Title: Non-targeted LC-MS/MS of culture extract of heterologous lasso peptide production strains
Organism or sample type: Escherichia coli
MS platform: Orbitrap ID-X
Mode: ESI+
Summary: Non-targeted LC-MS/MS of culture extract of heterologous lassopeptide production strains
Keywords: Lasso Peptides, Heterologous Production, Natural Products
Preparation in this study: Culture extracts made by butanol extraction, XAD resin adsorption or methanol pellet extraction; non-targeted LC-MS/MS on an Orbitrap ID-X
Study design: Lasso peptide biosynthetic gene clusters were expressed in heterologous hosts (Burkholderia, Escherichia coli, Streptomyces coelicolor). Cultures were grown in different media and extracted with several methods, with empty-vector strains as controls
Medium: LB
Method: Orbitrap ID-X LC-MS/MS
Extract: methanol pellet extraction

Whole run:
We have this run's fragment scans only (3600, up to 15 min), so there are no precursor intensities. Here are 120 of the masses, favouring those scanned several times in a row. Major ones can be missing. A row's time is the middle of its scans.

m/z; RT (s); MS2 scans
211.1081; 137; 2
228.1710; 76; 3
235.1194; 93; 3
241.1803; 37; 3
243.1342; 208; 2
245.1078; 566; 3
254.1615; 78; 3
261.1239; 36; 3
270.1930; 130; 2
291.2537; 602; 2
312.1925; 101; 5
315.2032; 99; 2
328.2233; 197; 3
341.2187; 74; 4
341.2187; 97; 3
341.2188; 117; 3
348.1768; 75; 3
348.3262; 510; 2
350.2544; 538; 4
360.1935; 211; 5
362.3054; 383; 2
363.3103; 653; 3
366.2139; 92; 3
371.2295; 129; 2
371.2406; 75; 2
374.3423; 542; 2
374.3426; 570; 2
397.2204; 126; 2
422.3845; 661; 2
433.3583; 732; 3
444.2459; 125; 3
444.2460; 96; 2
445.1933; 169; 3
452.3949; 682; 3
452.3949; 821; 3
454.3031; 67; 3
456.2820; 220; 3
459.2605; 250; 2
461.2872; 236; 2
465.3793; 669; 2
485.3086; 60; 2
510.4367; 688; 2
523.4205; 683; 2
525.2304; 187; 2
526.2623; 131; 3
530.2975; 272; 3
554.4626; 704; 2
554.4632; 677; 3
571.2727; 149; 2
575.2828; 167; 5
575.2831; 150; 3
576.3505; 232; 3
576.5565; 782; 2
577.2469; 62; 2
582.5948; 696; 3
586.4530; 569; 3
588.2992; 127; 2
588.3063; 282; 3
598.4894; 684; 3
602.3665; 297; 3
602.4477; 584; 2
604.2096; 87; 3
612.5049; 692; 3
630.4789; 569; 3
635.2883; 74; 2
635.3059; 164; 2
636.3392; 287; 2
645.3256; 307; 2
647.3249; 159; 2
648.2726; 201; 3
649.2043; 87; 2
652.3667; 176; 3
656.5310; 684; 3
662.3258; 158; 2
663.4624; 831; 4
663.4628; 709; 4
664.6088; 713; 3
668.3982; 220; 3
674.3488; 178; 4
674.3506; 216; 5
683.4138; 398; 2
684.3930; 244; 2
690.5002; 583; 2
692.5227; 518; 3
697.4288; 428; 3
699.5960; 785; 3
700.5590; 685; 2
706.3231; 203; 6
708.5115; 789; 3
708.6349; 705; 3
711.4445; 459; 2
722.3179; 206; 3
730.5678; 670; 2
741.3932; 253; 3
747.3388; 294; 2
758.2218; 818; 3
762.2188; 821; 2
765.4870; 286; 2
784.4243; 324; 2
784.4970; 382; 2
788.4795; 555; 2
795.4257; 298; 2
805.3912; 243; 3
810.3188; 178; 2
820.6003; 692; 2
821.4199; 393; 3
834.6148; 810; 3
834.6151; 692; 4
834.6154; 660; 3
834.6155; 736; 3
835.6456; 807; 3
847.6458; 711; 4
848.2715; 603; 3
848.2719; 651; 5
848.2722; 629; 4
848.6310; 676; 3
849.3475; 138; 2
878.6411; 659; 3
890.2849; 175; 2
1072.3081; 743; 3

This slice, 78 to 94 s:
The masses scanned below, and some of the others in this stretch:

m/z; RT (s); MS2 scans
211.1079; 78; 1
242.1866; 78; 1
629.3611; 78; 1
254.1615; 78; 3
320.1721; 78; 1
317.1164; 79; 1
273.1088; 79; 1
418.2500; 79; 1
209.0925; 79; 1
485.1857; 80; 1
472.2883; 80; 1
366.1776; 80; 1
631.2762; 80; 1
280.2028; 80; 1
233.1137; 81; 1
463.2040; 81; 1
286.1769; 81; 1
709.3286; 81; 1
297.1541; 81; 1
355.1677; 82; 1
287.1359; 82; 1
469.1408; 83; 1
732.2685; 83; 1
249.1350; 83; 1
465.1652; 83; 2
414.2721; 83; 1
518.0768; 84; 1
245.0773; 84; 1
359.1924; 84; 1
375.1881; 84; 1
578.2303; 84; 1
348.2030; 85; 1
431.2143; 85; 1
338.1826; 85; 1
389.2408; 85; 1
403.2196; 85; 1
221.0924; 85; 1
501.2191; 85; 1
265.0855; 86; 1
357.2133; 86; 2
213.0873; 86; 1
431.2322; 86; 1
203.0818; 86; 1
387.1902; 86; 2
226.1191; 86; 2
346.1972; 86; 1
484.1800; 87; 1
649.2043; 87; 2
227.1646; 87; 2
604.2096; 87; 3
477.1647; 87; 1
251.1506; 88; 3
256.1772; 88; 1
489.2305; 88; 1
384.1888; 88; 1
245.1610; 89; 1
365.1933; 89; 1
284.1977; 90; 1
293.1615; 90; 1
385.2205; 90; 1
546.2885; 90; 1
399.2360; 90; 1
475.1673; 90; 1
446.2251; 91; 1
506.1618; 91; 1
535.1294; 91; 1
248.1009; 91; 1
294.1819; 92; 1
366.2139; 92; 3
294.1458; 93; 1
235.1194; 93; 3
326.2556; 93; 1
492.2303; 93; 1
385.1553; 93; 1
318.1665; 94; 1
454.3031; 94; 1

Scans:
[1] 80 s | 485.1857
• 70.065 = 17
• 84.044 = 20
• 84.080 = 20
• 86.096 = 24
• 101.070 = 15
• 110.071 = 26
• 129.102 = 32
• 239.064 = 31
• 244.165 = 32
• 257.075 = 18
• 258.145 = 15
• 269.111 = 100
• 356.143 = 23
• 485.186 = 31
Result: Mass differences fit C5H7NO3 to 356.143. Best ion formula, uncertain: C18H30N4NaO10+.

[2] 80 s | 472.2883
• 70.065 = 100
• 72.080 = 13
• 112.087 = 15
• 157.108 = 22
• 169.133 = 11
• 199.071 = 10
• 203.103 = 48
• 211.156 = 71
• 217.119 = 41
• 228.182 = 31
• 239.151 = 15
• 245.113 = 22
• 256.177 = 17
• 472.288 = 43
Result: Likely formula C20H37N7O6 ([M+H]+, ion C20H38N7O6+).
Structure candidates for C20H37N7O6 [M+H]+, most likely first:
  CC(C)C(NC(=O)C(N)CCCNC(=N)N)C(=O)N1CCCC1C(=O)NC(C(=O)O)C(C)O (in silico) 0.15
  none of these 0.85

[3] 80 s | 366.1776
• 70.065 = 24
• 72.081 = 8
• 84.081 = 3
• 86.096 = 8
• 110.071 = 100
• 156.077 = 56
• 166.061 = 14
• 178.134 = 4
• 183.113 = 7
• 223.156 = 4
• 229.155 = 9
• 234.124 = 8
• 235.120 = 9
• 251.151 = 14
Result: Best ion formula, uncertain: C16H24N5O5+.

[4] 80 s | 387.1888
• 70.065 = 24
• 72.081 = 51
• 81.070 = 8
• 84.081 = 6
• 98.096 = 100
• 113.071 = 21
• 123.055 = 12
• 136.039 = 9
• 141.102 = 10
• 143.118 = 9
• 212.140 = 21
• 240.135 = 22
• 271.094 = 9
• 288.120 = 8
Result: Assigned product ions: 240.135 C11H18N3O3+, 212.140 C10H18N3O2+, 113.071 C5H9N2O+, 98.096 C6H12N+, 72.081 C4H10N+, 70.065 C4H8N+. Composition C16H27N4O7+; not identified further.

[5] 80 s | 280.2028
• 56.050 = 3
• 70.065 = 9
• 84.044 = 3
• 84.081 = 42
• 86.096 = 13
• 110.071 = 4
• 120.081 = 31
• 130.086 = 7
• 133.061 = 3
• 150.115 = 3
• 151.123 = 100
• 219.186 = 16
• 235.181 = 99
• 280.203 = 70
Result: Mass differences fit CH3NO to 235.181. Best ion formula, uncertain: C15H26N3O2+.

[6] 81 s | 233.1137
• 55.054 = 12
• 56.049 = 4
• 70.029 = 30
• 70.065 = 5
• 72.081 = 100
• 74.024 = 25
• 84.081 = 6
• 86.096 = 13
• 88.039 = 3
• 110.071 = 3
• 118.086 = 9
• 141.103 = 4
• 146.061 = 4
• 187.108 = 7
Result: [M+H]+ of C9H16N2O5; a weak lead is Aspartyl-Valine, CC(C)C(NC(=O)C(N)CC(=O)O)C(=O)O or something close to it.
Structure candidates for C9H16N2O5 [M+H]+, most likely first:
  CC(C)C(NC(=O)CC(N)C(=O)O)C(=O)O 0.13
  Aspartyl-Valine, CC(C)C(NC(=O)C(N)CC(=O)O)C(=O)O 0.13
  none of these 0.74

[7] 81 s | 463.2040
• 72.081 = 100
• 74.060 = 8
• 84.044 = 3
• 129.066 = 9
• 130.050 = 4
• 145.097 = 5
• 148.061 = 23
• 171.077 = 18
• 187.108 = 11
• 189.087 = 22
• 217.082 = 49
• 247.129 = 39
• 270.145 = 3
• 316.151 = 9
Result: Likely formula C18H30N4O10 ([M+H]+, ion C18H31N4O10+).
Structure candidates for C18H30N4O10 [M+H]+, most likely first:
  CC(C)C(NC(=O)C(CC(=O)O)NC(=O)C(N)C(C)O)C(=O)NC(CCC(=O)O)C(=O)O (in silico) 0.21
  none of these 0.79

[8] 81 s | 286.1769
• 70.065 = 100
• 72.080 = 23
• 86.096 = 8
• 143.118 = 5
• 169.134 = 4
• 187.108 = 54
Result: [M+H]+ of C13H23N3O4; a weak lead is Val-Pro-Ala, CC(NC(=O)C1CCCN1C(=O)C(N)C(C)C)C(=O)O or something close to it.

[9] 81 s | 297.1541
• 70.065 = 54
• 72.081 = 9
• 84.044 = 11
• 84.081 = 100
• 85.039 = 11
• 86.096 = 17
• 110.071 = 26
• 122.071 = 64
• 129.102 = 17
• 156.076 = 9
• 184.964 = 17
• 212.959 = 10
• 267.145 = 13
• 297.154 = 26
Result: Likely formula C11H22N4O4 ([M+Na]+, ion C11H22N4NaO4+). Class: Carboxylic acids and derivatives. Another ion of the same compound would help confirm this.

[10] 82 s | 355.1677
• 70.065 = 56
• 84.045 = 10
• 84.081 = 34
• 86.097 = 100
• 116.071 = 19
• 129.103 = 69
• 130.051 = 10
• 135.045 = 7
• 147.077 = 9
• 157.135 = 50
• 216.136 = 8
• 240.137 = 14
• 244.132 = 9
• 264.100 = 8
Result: Fragments with one fitting formula: 86.097 C5H12N+, 84.081 C5H10N+, 84.045 C4H6NO+, 70.065 C4H8N+. Possible markers: 86.097 (leucine or isoleucine immonium), 84.081 (lysine or pipecolate immonium), 70.065 (proline immonium). No formula scored well. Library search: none.

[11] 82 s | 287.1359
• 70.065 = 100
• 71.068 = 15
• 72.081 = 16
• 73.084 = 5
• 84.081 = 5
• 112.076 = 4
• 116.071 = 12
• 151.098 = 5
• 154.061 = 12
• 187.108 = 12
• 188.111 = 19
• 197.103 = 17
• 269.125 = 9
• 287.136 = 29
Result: Best ion formula, uncertain: C14H20N2NaO3+. This spectrum alone may not be enough to confirm it.

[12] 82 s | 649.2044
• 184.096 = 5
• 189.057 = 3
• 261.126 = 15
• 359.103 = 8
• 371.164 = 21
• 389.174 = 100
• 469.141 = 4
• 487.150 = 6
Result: Tentative formulas, best first: C33H33N2O12+, score 0.20. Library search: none.

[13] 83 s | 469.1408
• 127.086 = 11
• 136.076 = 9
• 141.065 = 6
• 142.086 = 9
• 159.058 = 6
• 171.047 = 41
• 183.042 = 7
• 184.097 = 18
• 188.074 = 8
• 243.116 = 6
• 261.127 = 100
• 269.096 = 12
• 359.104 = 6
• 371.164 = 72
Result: Mass differences fit H3PO4 to 371.164. Fragments with one fitting formula: 142.086 C7H12NO2+, 141.065 C6H9N2O2+, 136.076 C8H10NO+, 127.086 C6H11N2O+. No formula scored well. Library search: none.

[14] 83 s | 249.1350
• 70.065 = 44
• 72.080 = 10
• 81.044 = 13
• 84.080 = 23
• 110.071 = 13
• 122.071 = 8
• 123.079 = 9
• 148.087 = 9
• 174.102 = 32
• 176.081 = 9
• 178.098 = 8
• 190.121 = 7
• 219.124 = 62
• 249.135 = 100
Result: Mass differences fit CH2O to 219.124, C2H5NO2 to 174.102. Best ion formula, uncertain: C12H17N4O2+.

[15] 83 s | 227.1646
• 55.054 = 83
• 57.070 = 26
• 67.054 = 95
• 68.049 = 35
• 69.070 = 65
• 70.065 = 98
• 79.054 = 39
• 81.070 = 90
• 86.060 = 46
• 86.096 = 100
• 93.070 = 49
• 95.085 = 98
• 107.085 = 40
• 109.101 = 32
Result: Fragments with one fitting formula: 95.085 C7H11+, 81.070 C6H9+, 69.070 C5H9+, 67.054 C5H7+, 55.054 C4H7+. No formula scored well. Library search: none.

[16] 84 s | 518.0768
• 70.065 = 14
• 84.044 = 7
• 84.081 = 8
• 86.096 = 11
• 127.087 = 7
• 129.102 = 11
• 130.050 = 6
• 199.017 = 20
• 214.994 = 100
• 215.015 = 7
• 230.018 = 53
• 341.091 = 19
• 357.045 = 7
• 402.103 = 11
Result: Fragments with one fitting formula: 129.102 C6H13N2O+, 86.096 C5H12N+, 84.081 C5H10N+, 84.044 C4H6NO+, 70.065 C4H8N+. No formula scored well. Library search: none.

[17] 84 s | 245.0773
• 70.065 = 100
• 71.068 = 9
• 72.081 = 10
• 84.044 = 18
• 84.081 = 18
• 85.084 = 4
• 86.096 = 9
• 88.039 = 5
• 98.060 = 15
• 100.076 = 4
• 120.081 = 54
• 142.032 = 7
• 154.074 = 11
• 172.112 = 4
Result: Best ion formula, uncertain: C9H13N2O6+. This spectrum alone may not be enough to confirm it.
Structure candidates for C9H12N2O6 [M+H]+, most likely first:
  PyroGlu-Asp, O=C(O)CC(NC(=O)C1CCC(=O)N1)C(=O)O 0.21
  none of these 0.79

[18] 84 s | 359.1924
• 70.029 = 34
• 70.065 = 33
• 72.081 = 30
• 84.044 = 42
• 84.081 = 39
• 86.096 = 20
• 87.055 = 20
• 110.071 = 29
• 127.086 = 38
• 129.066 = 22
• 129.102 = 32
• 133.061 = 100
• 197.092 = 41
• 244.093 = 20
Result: Best ion formula, uncertain: C15H27N4O6+. This scan alone may not settle the call.
Structure candidates for C15H26N4O6 [M+H]+, most likely first:
  CC(C)C(NC(=O)C1CCCN1C(=O)CN)C(=O)NC(CO)C(=O)O (in silico) 0.10
  none of these 0.90

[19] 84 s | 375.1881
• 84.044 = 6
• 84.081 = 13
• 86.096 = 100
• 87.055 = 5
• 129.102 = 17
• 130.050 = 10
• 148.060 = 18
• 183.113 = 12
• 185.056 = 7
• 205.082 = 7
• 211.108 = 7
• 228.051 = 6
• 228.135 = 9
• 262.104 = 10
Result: Assigned product ions: 148.060 C5H10NO4+, 129.102 C6H13N2O+, 86.096 C5H12N+, 84.081 C5H10N+. [M+H]+ of C15H26N4O7; a weak lead is Ile-Asp-Gln, CCC(C)C(N)C(=O)NC(CC(=O)O)C(=O)NC(CCC(N)=O)C(=O)O or something close to it.

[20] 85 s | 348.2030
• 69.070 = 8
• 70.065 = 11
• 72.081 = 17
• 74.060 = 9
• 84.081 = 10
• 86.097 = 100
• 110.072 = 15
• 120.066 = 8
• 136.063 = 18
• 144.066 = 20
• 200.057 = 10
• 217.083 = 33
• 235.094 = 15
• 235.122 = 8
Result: Best ion formula, uncertain: C17H26N5O3+. Another ion of the same compound would help confirm this.

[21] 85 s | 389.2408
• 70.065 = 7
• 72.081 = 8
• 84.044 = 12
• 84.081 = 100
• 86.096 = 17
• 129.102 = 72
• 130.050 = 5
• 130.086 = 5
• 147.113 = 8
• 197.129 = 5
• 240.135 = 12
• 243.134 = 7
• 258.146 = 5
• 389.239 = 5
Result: Fragment formulas: 129.102 C6H13N2O+, 86.096 C5H12N+, 84.081 C5H10N+. Likely formula C17H32N4O6 ([M+H]+, ion C17H33N4O6+).
Structure candidates for C17H32N4O6 [M+H]+, most likely first:
  Lys-Glu-Ile, CCC(C)C(NC(=O)C(CCC(=O)O)NC(=O)C(N)CCCCN)C(=O)O 0.08
  Lys-Glu-Leu, CC(C)CC(NC(=O)C(CCC(=O)O)NC(=O)C(N)CCCCN)C(=O)O 0.08
  none of these 0.84

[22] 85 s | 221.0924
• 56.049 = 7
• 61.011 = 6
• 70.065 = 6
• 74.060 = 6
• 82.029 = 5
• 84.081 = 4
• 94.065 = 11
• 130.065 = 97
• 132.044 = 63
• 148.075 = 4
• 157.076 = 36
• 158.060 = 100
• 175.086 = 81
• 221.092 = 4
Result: Mass differences fit CH2O2 to 175.086, CH2O2 + H2O to 157.076. [M+H]+ of C11H12N2O3; best candidate, uncertain: Oxindolylalanine, NC(CC1C(=O)Nc2ccccc21)C(=O)O.
Structure candidates for C11H12N2O3 [M+H]+, most likely first:
  Oxindolylalanine, NC(CC1C(=O)Nc2ccccc21)C(=O)O 0.53
  O=C(O)C1CC2c3ccccc3NOC2N1 0.04
  2-(3-amino-2-oxo-3,4-dihydro-1H-quinolin-4-yl)acetic acid, NC1C(=O)Nc2ccccc2C1CC(=O)O 0.04
  O=C(O)C1CC2(O)c3ccccc3NC2N1 0.03
  none of these 0.36

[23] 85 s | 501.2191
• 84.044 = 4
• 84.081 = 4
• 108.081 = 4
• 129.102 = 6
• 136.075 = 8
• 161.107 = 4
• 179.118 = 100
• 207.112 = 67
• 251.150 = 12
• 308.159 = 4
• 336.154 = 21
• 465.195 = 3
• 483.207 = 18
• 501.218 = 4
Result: Mass differences fit H2O to 483.207. Fragments with one fitting formula: 136.075 C8H10NO+, 129.102 C6H13N2O+. Tentative formulas, best first: C21H33N4O10+, score 0.51. The first would be C21H32N4O10 as [M+H]+. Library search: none.

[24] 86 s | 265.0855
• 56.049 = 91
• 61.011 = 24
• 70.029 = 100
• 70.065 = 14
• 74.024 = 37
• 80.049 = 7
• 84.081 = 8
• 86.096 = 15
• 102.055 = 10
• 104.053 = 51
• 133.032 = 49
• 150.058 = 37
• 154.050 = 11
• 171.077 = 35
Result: Fragment formulas: 70.029 C3H4NO+, 56.049 C3H6N+. [M+H]+ of C9H16N2O5S; best candidate, uncertain: CSCCC(NC(=O)CC(N)C(=O)O)C(=O)O. Class: Peptidomimetics.
Structure candidates for C9H16N2O5S [M+H]+, most likely first:
  CSCCC(NC(=O)CC(N)C(=O)O)C(=O)O 0.68
  Asp-Met, CSCCC(NC(=O)C(N)CC(=O)O)C(=O)O 0.04
  none of these 0.28

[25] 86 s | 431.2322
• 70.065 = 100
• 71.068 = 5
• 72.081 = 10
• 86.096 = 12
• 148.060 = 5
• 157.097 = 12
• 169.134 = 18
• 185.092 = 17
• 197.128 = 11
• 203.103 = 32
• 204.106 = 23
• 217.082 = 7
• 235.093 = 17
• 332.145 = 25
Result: Likely formula C18H31N5O7 ([M+H]+, ion C18H32N5O7+). The selected precursor is its M+1 isotope peak.

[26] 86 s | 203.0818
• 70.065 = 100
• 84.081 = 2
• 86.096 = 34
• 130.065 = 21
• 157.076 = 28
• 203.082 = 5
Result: Comes out with scan 22, and together they fit one molecule, C11H12N2O3, as [M+H]+ there and [M+H-H2O]+ here. So this ion is probably C11H11N2O2+.

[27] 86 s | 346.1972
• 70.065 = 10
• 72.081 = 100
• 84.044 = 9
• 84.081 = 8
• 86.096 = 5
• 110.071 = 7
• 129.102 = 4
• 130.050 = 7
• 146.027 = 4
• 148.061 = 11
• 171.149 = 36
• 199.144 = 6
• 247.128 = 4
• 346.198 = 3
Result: Fragments: 171.149 C9H19N2O+, 72.081 C4H10N+. [M+H]+ of C15H27N3O6; a weak lead is Val-Val-Glu, CC(C)C(N)C(=O)NC(C(=O)NC(CCC(=O)O)C(=O)O)C(C)C or something close to it.

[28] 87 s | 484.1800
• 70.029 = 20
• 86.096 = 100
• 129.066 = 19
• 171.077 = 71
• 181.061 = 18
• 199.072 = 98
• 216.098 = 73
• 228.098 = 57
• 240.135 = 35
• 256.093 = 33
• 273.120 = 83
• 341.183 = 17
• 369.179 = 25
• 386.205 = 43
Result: Fragments with one fitting formula: 129.066 C5H9N2O2+, 86.096 C5H12N+, 70.029 C3H4NO+. Possible markers: 86.096 (leucine or isoleucine immonium). No formula scored well. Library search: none.

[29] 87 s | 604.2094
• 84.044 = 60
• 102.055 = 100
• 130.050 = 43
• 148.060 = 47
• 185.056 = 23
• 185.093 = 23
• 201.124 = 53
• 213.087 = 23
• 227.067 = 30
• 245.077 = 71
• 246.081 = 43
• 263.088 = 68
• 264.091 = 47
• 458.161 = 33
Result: Likely formula C23H33N5O14 ([M+H]+, ion C23H34N5O14+). This scan alone may not settle the call.
Structure candidates for C23H33N5O14 [M+H]+, most likely first:
  CC(O)C(NC(=O)C1CCC(=O)N1)C(=O)NC(CCC(=O)O)C(=O)NC(CC(=O)O)C(=O)NC(CCC(=O)O)C(=O)O (in silico) 0.11
  none of these 0.89

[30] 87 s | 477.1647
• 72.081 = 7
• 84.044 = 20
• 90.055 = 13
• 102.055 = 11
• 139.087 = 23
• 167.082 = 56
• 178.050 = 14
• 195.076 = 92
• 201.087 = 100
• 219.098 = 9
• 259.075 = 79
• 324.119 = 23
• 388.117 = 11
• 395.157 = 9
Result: Likely formula C18H28N4O9S ([M+H]+, ion C18H29N4O9S+).
Structure candidates for C18H28N4O9S [M+H]+, most likely first:
  CC(NC(=O)C(CCC(=O)O)NC(=O)C(CCS(C)=O)NC(=O)C1CCC(=O)N1)C(=O)O (in silico) 0.10
  none of these 0.90

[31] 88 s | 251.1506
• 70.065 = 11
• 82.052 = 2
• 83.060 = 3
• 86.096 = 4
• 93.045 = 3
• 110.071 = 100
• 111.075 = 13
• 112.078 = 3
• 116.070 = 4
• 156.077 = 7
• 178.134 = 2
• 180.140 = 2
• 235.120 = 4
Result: Best ion formula, uncertain: C12H19N4O2+. Class: Carboxylic acids and derivatives.

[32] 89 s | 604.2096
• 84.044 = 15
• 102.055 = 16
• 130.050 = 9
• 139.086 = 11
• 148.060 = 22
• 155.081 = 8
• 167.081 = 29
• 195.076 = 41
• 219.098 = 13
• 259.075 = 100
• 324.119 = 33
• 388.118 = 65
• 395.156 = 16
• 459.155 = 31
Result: Likely formula C23H33N5O14 ([M+H]+, ion C23H34N5O14+). This scan alone may not settle the call.
Structure candidates for C23H33N5O14 [M+H]+, most likely first:
  CC(O)C(NC(=O)C1CCC(=O)N1)C(=O)NC(CCC(=O)O)C(=O)NC(CC(=O)O)C(=O)NC(CCC(=O)O)C(=O)O (in silico) 0.11
  none of these 0.89

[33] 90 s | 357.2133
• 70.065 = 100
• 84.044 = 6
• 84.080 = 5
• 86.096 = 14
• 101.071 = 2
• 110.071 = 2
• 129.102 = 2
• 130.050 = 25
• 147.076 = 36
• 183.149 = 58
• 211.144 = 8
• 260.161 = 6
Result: Peaks explained: 183.149 C10H19N2O+, 147.076 C5H11N2O3+, 130.050 C5H8NO3+, 70.065 C4H8N+. Likely formula C16H28N4O5 ([M+H]+, ion C16H29N4O5+).
Structure candidates for C16H28N4O5 [M+H]+, most likely first:
  Leu-Pro-Gln, CC(C)CC(N)C(=O)N1CCCC1C(=O)NC(CCC(N)=O)C(=O)O 0.24
  Ile-Pro-Gln, CCC(C)C(N)C(=O)N1CCCC1C(=O)NC(CCC(N)=O)C(=O)O 0.15
  none of these 0.61

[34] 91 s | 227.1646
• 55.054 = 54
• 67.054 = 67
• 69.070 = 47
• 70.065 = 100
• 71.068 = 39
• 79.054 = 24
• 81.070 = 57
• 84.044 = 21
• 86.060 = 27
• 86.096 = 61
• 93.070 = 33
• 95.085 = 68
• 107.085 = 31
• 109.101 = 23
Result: Fragments with one fitting formula: 95.085 C7H11+, 81.070 C6H9+, 69.070 C5H9+, 67.054 C5H7+, 55.054 C4H7+. No formula scored well. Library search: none.

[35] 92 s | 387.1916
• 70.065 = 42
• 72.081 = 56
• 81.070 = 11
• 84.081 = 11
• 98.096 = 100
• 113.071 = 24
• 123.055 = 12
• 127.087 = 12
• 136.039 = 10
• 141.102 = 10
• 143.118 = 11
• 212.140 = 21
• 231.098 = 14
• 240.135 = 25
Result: Best ion formula, uncertain: C21H27N2O5+.

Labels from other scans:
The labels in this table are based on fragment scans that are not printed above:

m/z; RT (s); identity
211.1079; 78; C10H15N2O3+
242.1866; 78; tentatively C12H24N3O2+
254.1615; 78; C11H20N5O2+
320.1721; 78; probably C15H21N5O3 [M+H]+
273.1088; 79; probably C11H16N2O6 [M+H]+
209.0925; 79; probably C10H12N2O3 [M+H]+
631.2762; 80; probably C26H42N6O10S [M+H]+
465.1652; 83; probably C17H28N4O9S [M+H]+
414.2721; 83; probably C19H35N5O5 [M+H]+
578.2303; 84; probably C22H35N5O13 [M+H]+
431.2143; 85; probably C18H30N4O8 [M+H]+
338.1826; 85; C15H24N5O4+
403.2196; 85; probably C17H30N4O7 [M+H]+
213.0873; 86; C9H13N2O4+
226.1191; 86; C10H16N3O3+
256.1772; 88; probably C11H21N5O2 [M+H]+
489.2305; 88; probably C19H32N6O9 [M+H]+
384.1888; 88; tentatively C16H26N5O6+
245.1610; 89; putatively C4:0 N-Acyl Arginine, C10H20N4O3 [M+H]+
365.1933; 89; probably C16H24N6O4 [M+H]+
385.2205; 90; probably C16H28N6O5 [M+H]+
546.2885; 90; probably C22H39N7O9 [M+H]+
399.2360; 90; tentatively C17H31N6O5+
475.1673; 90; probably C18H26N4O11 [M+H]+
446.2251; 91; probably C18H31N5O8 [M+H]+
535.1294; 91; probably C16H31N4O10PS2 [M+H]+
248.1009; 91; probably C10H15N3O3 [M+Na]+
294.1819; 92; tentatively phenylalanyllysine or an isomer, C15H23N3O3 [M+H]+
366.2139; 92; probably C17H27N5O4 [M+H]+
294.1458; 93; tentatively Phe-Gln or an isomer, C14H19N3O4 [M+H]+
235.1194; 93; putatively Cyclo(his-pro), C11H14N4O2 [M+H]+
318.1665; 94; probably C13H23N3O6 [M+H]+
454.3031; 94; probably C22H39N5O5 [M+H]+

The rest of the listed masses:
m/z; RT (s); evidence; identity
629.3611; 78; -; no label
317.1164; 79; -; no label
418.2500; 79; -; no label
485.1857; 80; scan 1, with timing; probably [M+Na]+ of the molecule that gives 463.2040 (C18H30N4O10)
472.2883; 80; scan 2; probably C20H37N7O6 [M+H]+
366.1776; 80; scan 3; tentatively C16H24N5O5+
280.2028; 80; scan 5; tentatively C15H26N3O2+
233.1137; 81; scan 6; tentatively Aspartyl-Valine or an isomer, C9H16N2O5 [M+H]+
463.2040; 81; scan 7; probably C18H30N4O10 [M+H]+
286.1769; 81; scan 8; tentatively Val-Pro-Ala or an isomer, C13H23N3O4 [M+H]+
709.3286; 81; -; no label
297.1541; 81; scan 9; probably C11H22N4O4 [M+Na]+
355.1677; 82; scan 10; no label
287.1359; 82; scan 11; tentatively C14H20N2NaO3+
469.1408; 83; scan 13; no label
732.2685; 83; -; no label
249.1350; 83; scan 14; tentatively C12H17N4O2+
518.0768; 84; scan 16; no label
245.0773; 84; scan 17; tentatively C9H13N2O6+
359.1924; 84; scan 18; tentatively C15H27N4O6+
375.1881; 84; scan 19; tentatively Ile-Asp-Gln or an isomer, C15H26N4O7 [M+H]+
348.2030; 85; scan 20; tentatively C17H26N5O3+
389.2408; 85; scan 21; probably C17H32N4O6 [M+H]+
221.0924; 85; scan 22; tentatively Oxindolylalanine, C11H12N2O3 [M+H]+
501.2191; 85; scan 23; no label
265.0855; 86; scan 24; tentatively CSCCC(NC(=O)CC(N)C(=O)O)C(=O)O, C9H16N2O5S [M+H]+
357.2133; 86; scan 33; probably C16H28N4O5 [M+H]+
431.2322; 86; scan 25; perhaps an isotope peak of C18H32N5O7+
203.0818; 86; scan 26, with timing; probably [M+H-H2O]+ of the molecule that gives 221.0924 (tentatively Oxindolylalanine)
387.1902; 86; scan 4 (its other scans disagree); C16H27N4O7+
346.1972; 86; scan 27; tentatively Val-Val-Glu or an isomer, C15H27N3O6 [M+H]+
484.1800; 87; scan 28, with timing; probably [M+K]+ of the molecule that gives 446.2251 (C18H31N5O8)
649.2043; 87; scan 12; no label
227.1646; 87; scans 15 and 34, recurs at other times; no label (perhaps background, or a peak's tail)
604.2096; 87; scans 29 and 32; probably C23H33N5O14 [M+H]+
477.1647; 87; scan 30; probably C18H28N4O9S [M+H]+
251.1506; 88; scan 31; tentatively C12H19N4O2+
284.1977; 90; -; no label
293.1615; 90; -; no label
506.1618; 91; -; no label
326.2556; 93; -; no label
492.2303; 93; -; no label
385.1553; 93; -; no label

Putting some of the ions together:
- At 81 s, 2 masses probably come from one molecule, C18H30N4O10: 463.2040 [M+H]+ and 485.1857 [M+Na]+.
- At 85 s, 2 masses probably come from one molecule, tentatively Oxindolylalanine (C11H12N2O3): 221.0924 [M+H]+ and 203.0818 [M+H-H2O]+.
- At 91 s, 2 masses probably come from one molecule, C18H31N5O8: 446.2251 [M+H]+ and 484.1800 [M+K]+.